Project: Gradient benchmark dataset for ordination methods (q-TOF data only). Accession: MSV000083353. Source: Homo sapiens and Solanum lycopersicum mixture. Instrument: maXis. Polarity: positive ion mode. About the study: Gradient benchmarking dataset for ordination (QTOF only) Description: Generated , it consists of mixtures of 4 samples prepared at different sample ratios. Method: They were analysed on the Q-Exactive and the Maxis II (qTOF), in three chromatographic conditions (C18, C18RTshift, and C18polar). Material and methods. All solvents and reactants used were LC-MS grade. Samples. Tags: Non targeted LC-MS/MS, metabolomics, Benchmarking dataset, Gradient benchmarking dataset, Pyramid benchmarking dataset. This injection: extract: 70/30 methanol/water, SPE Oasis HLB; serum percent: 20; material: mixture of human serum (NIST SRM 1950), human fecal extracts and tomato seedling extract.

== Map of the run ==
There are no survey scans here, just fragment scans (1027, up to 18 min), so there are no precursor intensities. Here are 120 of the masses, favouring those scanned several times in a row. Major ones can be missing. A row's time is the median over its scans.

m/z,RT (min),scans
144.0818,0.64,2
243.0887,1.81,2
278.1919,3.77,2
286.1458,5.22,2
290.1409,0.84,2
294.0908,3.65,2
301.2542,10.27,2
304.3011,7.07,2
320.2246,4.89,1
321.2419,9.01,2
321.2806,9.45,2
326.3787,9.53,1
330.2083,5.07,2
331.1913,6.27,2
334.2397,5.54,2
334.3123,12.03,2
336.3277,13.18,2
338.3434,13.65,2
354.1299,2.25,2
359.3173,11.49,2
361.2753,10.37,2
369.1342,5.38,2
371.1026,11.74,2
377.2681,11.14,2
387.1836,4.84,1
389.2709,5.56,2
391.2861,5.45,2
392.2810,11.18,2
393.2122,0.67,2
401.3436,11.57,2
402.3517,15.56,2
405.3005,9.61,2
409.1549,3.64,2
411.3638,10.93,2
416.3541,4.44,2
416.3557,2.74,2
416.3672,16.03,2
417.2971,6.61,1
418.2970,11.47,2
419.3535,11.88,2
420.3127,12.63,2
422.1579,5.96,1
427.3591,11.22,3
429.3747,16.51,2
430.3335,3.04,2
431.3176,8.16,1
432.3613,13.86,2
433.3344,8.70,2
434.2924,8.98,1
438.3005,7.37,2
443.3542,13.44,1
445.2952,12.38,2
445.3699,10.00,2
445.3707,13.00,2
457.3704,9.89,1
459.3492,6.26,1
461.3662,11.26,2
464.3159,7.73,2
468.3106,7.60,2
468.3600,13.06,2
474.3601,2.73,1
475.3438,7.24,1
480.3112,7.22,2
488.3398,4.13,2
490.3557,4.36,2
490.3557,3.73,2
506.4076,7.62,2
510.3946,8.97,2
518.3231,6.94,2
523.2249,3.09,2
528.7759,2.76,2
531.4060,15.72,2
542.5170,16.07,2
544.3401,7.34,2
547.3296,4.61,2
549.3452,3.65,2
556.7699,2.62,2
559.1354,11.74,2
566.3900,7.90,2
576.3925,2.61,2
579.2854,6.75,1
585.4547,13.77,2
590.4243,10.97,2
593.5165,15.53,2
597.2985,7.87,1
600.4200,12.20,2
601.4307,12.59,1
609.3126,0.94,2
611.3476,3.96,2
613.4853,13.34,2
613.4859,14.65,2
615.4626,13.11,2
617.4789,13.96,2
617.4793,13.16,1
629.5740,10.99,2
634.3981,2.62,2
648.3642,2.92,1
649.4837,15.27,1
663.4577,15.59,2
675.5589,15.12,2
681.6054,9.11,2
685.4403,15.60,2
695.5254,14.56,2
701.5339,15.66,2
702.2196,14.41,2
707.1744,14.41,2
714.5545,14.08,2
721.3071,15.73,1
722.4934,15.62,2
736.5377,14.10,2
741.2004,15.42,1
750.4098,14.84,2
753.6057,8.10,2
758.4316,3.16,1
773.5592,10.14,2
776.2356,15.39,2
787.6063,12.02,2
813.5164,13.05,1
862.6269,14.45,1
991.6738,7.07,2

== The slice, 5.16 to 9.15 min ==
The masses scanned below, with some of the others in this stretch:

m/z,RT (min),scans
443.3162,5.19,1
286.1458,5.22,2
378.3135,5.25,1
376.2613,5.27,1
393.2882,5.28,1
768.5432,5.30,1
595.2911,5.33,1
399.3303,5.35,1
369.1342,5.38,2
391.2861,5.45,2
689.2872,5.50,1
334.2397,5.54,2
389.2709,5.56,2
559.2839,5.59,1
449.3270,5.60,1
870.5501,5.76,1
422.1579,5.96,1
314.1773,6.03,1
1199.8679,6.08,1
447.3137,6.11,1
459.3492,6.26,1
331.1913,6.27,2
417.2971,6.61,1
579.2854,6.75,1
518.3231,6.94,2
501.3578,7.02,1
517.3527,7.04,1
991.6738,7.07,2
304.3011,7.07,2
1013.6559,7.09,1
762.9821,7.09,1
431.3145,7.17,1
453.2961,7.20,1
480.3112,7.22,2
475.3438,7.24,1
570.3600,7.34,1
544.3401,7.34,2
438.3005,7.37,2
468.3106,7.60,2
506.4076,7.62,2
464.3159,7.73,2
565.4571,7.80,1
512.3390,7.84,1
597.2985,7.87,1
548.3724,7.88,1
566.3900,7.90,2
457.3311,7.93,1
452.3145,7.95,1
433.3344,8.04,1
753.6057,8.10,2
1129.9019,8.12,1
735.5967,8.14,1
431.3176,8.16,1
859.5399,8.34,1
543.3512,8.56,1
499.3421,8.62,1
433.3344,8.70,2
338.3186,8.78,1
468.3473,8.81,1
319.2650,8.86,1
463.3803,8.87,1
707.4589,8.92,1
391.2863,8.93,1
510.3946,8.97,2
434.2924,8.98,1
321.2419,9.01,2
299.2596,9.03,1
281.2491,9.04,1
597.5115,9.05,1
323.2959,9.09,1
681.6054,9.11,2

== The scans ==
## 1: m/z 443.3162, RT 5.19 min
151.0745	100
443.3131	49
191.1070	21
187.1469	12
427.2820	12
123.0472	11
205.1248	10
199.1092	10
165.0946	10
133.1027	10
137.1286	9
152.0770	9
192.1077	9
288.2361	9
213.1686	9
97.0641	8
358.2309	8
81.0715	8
Tentative composition C28H43O4+. A better scan would help confirm this.

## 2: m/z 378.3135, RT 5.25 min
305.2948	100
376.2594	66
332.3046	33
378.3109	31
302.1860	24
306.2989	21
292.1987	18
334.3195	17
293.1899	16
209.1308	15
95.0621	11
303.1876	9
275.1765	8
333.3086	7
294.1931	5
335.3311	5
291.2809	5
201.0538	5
Ion formula C22H40N3O2+; adduct and structure open. A better scan would help confirm this.

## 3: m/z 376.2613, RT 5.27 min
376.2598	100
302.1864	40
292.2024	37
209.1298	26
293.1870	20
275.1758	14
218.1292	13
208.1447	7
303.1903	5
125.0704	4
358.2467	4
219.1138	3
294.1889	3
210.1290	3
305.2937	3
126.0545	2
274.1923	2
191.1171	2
Tentatively CC(C)(C)C(=O)Nc1cc(NC(=O)C(C)(C)C)cc(NC(=O)C(C)(C)C)c1 or a related isomer (C21H33N3O3, [M+H]+). Class: Benzene and substituted derivatives.
Chance of each structure for C21H33N3O3 [M+H]+: CC(C)(C)C(=O)Nc1cc(NC(=O)C(C)(C)C)cc(NC(=O)C(C)(C)C)c1: 41% | other: 59%
Peaks: 376.2598 = precursor | 302.1864 = C17H24N3O2+ (loss of C4H10O) | 293.1870 = C16H25N2O3+ (loss of C5H9N) | 292.2024 = C16H26N3O2+ (loss of C5H8O) | 275.1758 = C16H23N2O2+ | 274.1923 = C16H24N3O+ | 219.1138 = C12H15N2O2+ | 218.1292 = C12H16N3O+ | 209.1298 = C11H17N2O2+ | 208.1447 = C11H18N3O+ | 126.0545 = C6H8NO2+ | 125.0704 = C6H9N2O+

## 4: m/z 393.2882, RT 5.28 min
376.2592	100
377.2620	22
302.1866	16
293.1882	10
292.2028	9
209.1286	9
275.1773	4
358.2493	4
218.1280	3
Comes out with scan 3, and the two masses fit one molecule, C21H33N3O3, as [M+H]+ there and [M+NH4]+ here. Tentatively CC(C)(C)C(=O)Nc1cc(NC(=O)C(C)(C)C)cc(NC(=O)C(C)(C)C)c1 or a related isomer (C21H33N3O3, [M+NH4]+). Class: Benzene and substituted derivatives.
Chance of each structure for C21H33N3O3 [M+NH4]+: CC(C)(C)C(=O)Nc1cc(NC(=O)C(C)(C)C)cc(NC(=O)C(C)(C)C)c1: 39% | N-[3,5-bis(2-methylbutanoylamino)phenyl]-2-methylbutanamide, CCC(C)C(=O)Nc1cc(NC(=O)C(C)CC)cc(NC(=O)C(C)CC)c1: 5% | other: 56%
Peaks: 376.2592 = C21H34N3O3+ (loss of NH3) | 302.1866 = C19H26O3+• | 293.1882 = C16H25N2O3+ | 292.2028 = C16H26N3O2+ | 209.1286 = C11H17N2O2+

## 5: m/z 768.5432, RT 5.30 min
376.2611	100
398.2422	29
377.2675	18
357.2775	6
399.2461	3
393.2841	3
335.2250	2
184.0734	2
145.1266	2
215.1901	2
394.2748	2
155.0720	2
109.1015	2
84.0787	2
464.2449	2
Comes out with scan 3, and together they fit one molecule, C21H33N3O3, as [M+H]+ there and [2M+NH4]+ here. Tentatively CC(C)(C)C(=O)Nc1cc(NC(=O)C(C)(C)C)cc(NC(=O)C(C)(C)C)c1 (C21H33N3O3, [2M+NH4]+). Class: Benzene and substituted derivatives. This ion alone may not settle the call.
Peaks: 376.2611 = C21H34N3O3+

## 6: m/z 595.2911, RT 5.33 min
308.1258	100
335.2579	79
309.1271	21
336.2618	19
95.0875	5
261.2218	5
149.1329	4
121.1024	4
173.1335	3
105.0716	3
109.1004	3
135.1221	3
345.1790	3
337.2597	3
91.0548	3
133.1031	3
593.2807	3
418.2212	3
A weak lead: LPI 18:3, C27H47O12P, [M+H]+.
Peaks: 335.2579 = C21H35O3+ | 308.1258 = C16H20O6+• | 261.2218 = C18H29O+ | 149.1329 = C11H17+

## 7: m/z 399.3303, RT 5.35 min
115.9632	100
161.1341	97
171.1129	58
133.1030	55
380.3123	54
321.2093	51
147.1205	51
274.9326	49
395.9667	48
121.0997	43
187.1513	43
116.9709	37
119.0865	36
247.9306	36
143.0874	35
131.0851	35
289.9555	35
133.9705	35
Tentative composition C27H43O2+. A better scan would help confirm this.

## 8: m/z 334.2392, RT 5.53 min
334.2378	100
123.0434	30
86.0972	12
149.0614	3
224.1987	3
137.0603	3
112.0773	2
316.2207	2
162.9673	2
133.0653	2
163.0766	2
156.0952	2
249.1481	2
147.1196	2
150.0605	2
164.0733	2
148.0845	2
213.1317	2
Ion C20H32NO3+, likely [M+H]+ of C20H31NO3; structure open. Class: Piperidines. A better scan would help confirm this.
Chance of each structure for C20H31NO3 [M+H]+: O=C(CCCCCCCCc1ccc(O)c(O)c1)N1CCCCC1 (in silico): 19% | other: 81%
Peaks: 334.2378 = precursor | 249.1481 = C15H21O3+ (loss of C5H11N) | 163.0766 = C10H11O2+ | 137.0603 = C8H9O2+ | 133.0653 = C9H9O+ | 123.0434 = C7H7O2+ | 86.0972 = C5H12N+

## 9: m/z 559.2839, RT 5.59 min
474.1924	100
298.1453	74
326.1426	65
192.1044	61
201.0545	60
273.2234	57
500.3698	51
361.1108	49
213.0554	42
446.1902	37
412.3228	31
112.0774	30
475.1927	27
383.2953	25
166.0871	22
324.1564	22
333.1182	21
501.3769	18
Tentative composition C33H39N2O6+.
Chance of each structure for C33H38N2O6 [M+H]+: O=C(C1C=CC(c2ccc3c(c2)OCO3)C(C(=O)N2CCCCC2)C1Cc1ccc2c(c1)OCO2)N1CCCCC1 (in silico): 7% | O=C(C1C=CC(c2ccc3c(c2)OCO3)C(Cc2ccc3c(c2)OCO3)C1C(=O)N1CCCCC1)N1CCCCC1 (in silico): 3% | other: 90%
Peaks: 474.1924 = C28H28NO6+ (loss of C5H11N) | 446.1902 = C31H26O3+• | 326.1426 = C22H18N2O+• | 324.1564 = C17H24O6+• | 298.1453 = C18H20NO3+ | 273.2234 = C19H29O+ | 213.0554 = C13H9O3+ | 201.0545 = C12H9O3+ | 166.0871 = C9H12NO2+

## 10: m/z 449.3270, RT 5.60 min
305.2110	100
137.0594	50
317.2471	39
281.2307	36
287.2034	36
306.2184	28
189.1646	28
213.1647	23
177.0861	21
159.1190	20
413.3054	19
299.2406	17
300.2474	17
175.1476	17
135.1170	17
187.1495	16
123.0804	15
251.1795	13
Ion C27H45O5+, likely [M+H]+ of C27H44O5; structure open.
Chance of each structure for C27H44O5 [M+H]+: Digitogenin, CC1CCC2(OC1)OC1C(O)C3C4CCC5CC(O)C(O)CC5(C)C4CCC3(C)C1C2C: 18% | Agigenin, CC1CCC2(OC1)OC1CC3C4CC(O)C5CC(O)C(O)CC5(C)C4CCC3(C)C1C2C: 14% | CC1CCC2(OC1)OC1CC3C4CCC5C(O)C(O)C(O)CC5(C)C4CCC3(C)C1C2C: 10% | Tokorogenin, CC1CCC2(OC1)OC1CC3C4CCC5CC(O)C(O)C(O)C5(C)C4CCC3(C)C1C2C: 7% | CC1CCC2(OC1)OC1CC(C3CCC4CC(O)CCC4(C)C3=O)C(C)(CCO)C1C2C: 3% | other: 48%
Peaks: 413.3054 = C27H41O3+ (loss of 2 H2O) | 317.2471 = C21H33O2+ | 306.2184 = C19H30O3+• | 305.2110 = C19H29O3+ | 213.1647 = C16H21+ | 189.1646 = C14H21+ | 187.1495 = C14H19+ | 175.1476 = C13H19+ | 137.0594 = C8H9O2+ | 135.1170 = C10H15+ | 123.0804 = C8H11O+

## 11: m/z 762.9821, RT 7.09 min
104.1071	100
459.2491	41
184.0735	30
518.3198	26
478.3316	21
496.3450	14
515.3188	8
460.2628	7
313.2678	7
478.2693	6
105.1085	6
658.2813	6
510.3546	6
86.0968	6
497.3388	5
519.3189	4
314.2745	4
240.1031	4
By mass alone: 104.1071 C5H14NO+, 86.0968 C5H12N+. Commonly read as 104.1071 (choline), though other structures fit. Formula: undetermined. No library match.

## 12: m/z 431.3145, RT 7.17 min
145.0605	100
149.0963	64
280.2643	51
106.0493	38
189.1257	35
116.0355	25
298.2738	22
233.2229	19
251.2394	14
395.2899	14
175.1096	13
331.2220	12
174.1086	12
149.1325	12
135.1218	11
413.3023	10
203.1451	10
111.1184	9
Ion C22H43N2O6+, likely [M+H]+ of C22H42N2O6; structure open. Class: Carboxylic acids and derivatives.
Peaks: 413.3023 = C22H41N2O5+ (loss of H2O) | 395.2899 = C22H39N2O4+ (loss of 2 H2O) | 331.2220 = C16H31N2O5+ | 298.2738 = C18H36NO2+ | 280.2643 = C18H34NO+ | 233.2229 = C12H29N2O2+ | 149.1325 = C11H17+ | 149.0963 = C10H13O+ | 145.0605 = C5H9N2O3+ | 106.0493 = C3H8NO3+

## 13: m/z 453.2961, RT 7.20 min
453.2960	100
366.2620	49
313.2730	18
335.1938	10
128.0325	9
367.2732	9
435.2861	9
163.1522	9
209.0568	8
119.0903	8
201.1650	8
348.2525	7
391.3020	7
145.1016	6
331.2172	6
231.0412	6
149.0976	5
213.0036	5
Elutes with scan 12, and together they fit one molecule, C22H42N2O6, as [M+H]+ there and [M+Na]+ here. Tentatively N-3-hydroxy-13-methyl-hexadecanoyl glycyl-serine, CC(C)CCCCCCCCCCCC(O)CC(=O)NCC(=O)NC(CO)C(=O)O or a related isomer (C22H42N2O6, [M+Na]+). Class: Carboxylic acids and derivatives. This ion alone may not settle the call.
Peaks: 453.2960 = precursor | 435.2861 = C22H40N2NaO5+ (loss of H2O) | 366.2620 = C19H37NNaO4+ (loss of C3H5NO2) | 335.1938 = C16H28N2NaO4+ | 313.2730 = C19H37O3+ | 201.1650 = C15H21+ | 145.1016 = C11H13+ | 128.0325 = C3H7NNaO3+

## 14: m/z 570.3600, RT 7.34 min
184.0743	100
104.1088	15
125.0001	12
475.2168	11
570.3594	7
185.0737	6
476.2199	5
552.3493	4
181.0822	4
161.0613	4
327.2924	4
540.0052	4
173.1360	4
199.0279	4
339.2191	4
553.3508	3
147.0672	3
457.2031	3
Likely the lipid LPC 22:5 (C30H52NO7P, [M+H]+).
Peaks: 570.3594 = precursor | 552.3493 = C30H51NO6P+ (loss of H2O) | 184.0743 = C5H15NO4P+ | 125.0001 = C2H6O4P+

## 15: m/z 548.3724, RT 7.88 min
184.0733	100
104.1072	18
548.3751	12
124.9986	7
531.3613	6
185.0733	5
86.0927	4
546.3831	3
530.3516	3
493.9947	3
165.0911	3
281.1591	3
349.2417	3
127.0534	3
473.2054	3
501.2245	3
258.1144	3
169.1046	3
[M+H]+ of LPC 20:2, C28H54NO7P (rule-based lipid annotation).
Peaks: 548.3751 = precursor | 184.0733 = C5H15NO4P+ | 104.1072 = C5H14NO+

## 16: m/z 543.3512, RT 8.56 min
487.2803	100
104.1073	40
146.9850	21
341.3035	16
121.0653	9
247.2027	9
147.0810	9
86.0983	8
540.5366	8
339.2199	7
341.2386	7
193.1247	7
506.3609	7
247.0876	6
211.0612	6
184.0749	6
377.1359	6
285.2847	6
Tentative composition C25H47N6O7+. This spectrum alone may not be enough to confirm it. Much of the strong signal is not assigned to this ion.

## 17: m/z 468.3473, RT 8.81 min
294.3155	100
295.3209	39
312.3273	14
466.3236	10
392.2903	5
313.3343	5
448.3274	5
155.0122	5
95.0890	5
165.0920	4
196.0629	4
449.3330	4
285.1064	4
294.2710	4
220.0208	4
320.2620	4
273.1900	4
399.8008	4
Ion formula C23H51NO6P+; adduct and structure open. A better scan would help confirm this.
Peaks: 312.3273 = C20H42NO+ | 294.3155 = C20H40N+ | 165.0920 = C10H13O2+

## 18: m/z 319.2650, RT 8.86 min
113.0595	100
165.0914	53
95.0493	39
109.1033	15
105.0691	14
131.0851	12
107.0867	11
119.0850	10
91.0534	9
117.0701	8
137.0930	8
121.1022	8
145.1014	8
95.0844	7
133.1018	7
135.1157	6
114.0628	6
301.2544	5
Ion C21H35O2+, likely [M+H]+ of C21H34O2; structure open.
Peaks: 301.2544 = C21H33O+ (loss of H2O) | 165.0914 = C10H13O2+ | 145.1014 = C11H13+ | 133.1018 = C10H13+ | 131.0851 = C10H11+ | 121.1022 = C9H13+ | 119.0850 = C9H11+ | 117.0701 = C9H9+ | 113.0595 = C6H9O2+ | 107.0867 = C8H11+ | 105.0691 = C8H9+ | 95.0493 = C6H7O+

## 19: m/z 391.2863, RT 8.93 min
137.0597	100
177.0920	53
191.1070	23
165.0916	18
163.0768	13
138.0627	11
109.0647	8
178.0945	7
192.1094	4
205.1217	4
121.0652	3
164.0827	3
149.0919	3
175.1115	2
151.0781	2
Ion formula C24H39O4+; adduct and structure open.
Peaks: 191.1070 = C12H15O2+ | 177.0920 = C11H13O2+ | 165.0916 = C10H13O2+ | 137.0597 = C8H9O2+ | 109.0647 = C7H9O+

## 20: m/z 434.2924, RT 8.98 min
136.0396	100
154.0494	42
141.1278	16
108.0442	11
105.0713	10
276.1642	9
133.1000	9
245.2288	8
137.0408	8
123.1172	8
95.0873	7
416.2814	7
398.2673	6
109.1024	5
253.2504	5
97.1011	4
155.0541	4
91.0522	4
Ion C25H40NO5+, likely [M+H]+ of C25H39NO5; structure open. Class: Benzene and substituted derivatives.
Peaks: 416.2814 = C25H38NO4+ (loss of H2O) | 154.0494 = C7H8NO3+ | 141.1278 = C9H17O+ | 136.0396 = C7H6NO2+ | 123.1172 = C9H15+ | 108.0442 = C6H6NO+ | 97.1011 = C7H13+

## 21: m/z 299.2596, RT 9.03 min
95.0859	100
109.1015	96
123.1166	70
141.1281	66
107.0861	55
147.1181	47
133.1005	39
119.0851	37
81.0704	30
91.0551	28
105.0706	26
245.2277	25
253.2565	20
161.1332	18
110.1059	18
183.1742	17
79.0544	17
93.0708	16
Ion formula C18H35O3+; adduct and structure open. Class: Fatty Acyls.
Peaks: 245.2277 = C18H29+ (loss of 3 H2O) | 183.1742 = C12H23O+ | 161.1332 = C12H17+ | 147.1181 = C11H15+ | 141.1281 = C9H17O+ | 133.1005 = C10H13+ | 123.1166 = C9H15+ | 119.0851 = C9H11+ | 109.1015 = C8H13+ | 107.0861 = C8H11+ | 105.0706 = C8H9+ | 95.0859 = C7H11+ | 93.0708 = C7H9+ | 91.0551 = C7H7+ | 81.0704 = C6H9+ | 79.0544 = C6H7+

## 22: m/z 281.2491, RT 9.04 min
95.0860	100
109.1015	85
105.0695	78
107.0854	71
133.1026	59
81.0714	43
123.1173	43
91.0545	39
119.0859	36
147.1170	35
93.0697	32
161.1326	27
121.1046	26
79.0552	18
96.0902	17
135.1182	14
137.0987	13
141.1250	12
Ion formula C18H33O2+; adduct and structure open. Class: Fatty Acyls.
Peaks: 147.1170 = C11H15+ | 123.1173 = C9H15+ | 119.0859 = C9H11+ | 109.1015 = C8H13+ | 107.0854 = C8H11+ | 105.0695 = C8H9+ | 95.0860 = C7H11+ | 93.0697 = C7H9+ | 91.0545 = C7H7+ | 79.0552 = C6H7+

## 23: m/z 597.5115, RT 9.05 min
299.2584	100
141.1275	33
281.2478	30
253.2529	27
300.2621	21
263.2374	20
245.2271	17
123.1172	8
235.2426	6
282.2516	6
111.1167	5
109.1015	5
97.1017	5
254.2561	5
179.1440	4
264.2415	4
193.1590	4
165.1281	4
Ion formula C36H69O6+; adduct and structure open.
Peaks: 299.2584 = C18H35O3+ | 281.2478 = C18H33O2+ | 263.2374 = C18H31O+ | 253.2529 = C17H33O+ | 245.2271 = C18H29+ | 235.2426 = C17H31+ | 141.1275 = C9H17O+ | 123.1172 = C9H15+ | 111.1167 = C8H15+ | 109.1015 = C8H13+ | 97.1017 = C7H13+

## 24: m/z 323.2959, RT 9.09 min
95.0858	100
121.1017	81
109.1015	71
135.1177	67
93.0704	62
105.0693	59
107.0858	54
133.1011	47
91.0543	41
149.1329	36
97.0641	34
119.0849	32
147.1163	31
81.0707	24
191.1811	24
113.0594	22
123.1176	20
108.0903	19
Ion formula C21H39O2+; adduct and structure open.
Peaks: 149.1329 = C11H17+ | 147.1163 = C11H15+ | 135.1177 = C10H15+ | 133.1011 = C10H13+ | 123.1176 = C9H15+ | 121.1017 = C9H13+ | 119.0849 = C9H11+ | 113.0594 = C6H9O2+ | 109.1015 = C8H13+ | 107.0858 = C8H11+ | 105.0693 = C8H9+ | 97.0641 = C6H9O+ | 95.0858 = C7H11+ | 93.0704 = C7H9+ | 91.0543 = C7H7+ | 81.0707 = C6H9+

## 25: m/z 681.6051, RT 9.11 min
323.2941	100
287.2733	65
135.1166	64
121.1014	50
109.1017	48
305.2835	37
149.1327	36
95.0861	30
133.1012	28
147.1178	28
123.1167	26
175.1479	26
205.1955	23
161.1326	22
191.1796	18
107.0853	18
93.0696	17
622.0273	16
Ion formula C42H81O6+; adduct and structure open.
Peaks: 323.2941 = C21H39O2+ | 305.2835 = C21H37O+ | 287.2733 = C21H35+ | 205.1955 = C15H25+ | 191.1796 = C14H23+ | 175.1479 = C13H19+ | 161.1326 = C12H17+ | 149.1327 = C11H17+ | 147.1178 = C11H15+ | 135.1166 = C10H15+ | 133.1012 = C10H13+ | 123.1167 = C9H15+ | 121.1014 = C9H13+ | 109.1017 = C8H13+ | 107.0853 = C8H11+ | 95.0861 = C7H11+ | 93.0696 = C7H9+

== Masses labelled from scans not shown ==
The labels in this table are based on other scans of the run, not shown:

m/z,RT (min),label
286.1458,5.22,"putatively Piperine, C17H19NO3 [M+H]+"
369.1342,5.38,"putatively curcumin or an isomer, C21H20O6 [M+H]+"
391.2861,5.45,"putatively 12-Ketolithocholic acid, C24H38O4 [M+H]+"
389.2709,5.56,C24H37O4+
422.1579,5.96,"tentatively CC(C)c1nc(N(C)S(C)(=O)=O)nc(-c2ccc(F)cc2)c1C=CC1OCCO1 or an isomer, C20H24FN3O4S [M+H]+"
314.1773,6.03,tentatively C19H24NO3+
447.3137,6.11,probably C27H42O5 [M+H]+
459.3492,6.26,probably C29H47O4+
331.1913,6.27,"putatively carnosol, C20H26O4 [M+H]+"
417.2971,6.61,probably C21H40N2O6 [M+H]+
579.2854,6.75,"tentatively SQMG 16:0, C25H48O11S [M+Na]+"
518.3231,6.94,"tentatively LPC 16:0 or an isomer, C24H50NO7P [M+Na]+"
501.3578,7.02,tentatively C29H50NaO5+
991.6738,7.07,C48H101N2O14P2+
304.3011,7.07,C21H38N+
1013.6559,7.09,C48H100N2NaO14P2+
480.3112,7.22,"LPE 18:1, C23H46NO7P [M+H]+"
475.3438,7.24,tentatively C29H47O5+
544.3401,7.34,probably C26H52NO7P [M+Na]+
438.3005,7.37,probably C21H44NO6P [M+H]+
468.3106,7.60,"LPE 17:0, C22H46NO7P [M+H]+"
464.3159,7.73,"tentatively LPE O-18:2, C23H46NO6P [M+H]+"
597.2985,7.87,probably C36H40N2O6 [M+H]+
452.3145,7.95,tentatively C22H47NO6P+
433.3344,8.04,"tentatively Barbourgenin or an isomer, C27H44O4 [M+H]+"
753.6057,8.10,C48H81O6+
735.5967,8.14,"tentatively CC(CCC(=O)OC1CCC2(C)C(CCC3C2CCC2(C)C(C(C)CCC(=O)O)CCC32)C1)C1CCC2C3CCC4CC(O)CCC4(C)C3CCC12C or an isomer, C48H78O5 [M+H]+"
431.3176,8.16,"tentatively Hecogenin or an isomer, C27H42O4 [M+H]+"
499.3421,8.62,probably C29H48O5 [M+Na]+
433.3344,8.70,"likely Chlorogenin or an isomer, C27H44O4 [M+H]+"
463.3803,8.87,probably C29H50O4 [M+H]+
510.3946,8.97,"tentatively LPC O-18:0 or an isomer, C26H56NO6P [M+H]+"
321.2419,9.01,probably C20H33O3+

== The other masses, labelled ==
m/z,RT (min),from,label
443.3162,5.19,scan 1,tentatively C28H43O4+
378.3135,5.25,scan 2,probably C22H40N3O2+
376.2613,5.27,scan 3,"tentatively CC(C)(C)C(=O)Nc1cc(NC(=O)C(C)(C)C)cc(NC(=O)C(C)(C)C)c1 or an isomer, C21H33N3O3 [M+H]+, usually a lab contaminant"
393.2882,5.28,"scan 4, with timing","probably [M+NH4]+ of the molecule that gives 376.2613 (C21H33N3O3), usually a lab contaminant"
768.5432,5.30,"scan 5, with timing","probably [2M+NH4]+ of the molecule that gives 376.2613 (C21H33N3O3), usually a lab contaminant"
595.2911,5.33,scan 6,"tentatively LPI 18:3, C27H47O12P [M+H]+"
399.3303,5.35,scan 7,tentatively C27H43O2+
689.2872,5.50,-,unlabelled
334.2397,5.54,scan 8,probably C20H31NO3 [M+H]+
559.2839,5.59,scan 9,tentatively C33H39N2O6+
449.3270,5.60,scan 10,probably C27H44O5 [M+H]+
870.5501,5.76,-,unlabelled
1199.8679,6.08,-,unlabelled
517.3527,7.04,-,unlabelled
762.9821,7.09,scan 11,unlabelled
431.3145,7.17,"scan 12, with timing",probably [M+H]+ of the molecule that gives 453.2961 (C22H42N2O6)
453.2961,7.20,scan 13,"tentatively N-3-hydroxy-13-methyl-hexadecanoyl glycyl-serine or an isomer, C22H42N2O6 [M+Na]+"
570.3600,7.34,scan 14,"likely LPC 22:5, C30H52NO7P [M+H]+"
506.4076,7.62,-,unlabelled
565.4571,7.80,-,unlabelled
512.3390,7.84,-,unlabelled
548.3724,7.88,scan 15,"LPC 20:2, C28H54NO7P [M+H]+"
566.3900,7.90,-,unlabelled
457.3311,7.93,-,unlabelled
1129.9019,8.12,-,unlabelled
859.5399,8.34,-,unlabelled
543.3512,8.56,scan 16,tentatively C25H47N6O7+ (the spectrum may be mixed)
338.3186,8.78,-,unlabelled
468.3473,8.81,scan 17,probably C23H51NO6P+
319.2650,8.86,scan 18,probably C21H34O2 [M+H]+
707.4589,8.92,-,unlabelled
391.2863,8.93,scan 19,C24H39O4+
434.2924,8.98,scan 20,probably C25H39NO5 [M+H]+
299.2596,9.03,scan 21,C18H35O3+
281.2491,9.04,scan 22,C18H33O2+
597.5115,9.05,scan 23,C36H69O6+
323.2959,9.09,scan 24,C21H39O2+
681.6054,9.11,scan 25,C42H81O6+

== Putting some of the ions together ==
- At 5.27 min, 3 masses probably come from one molecule, tentatively CC(C)(C)C(=O)Nc1cc(NC(=O)C(C)(C)C)cc(NC(=O)C(C)(C)C)c1 or an isomer (C21H33N3O3), usually a lab contaminant: 376.2613 [M+H]+, 393.2882 [M+NH4]+ and 768.5432 [2M+NH4]+.
- At 7.20 min, 2 masses probably come from one molecule, tentatively N-3-hydroxy-13-methyl-hexadecanoyl glycyl-serine or an isomer (C22H42N2O6): 453.2961 [M+Na]+ and 431.3145 [M+H]+.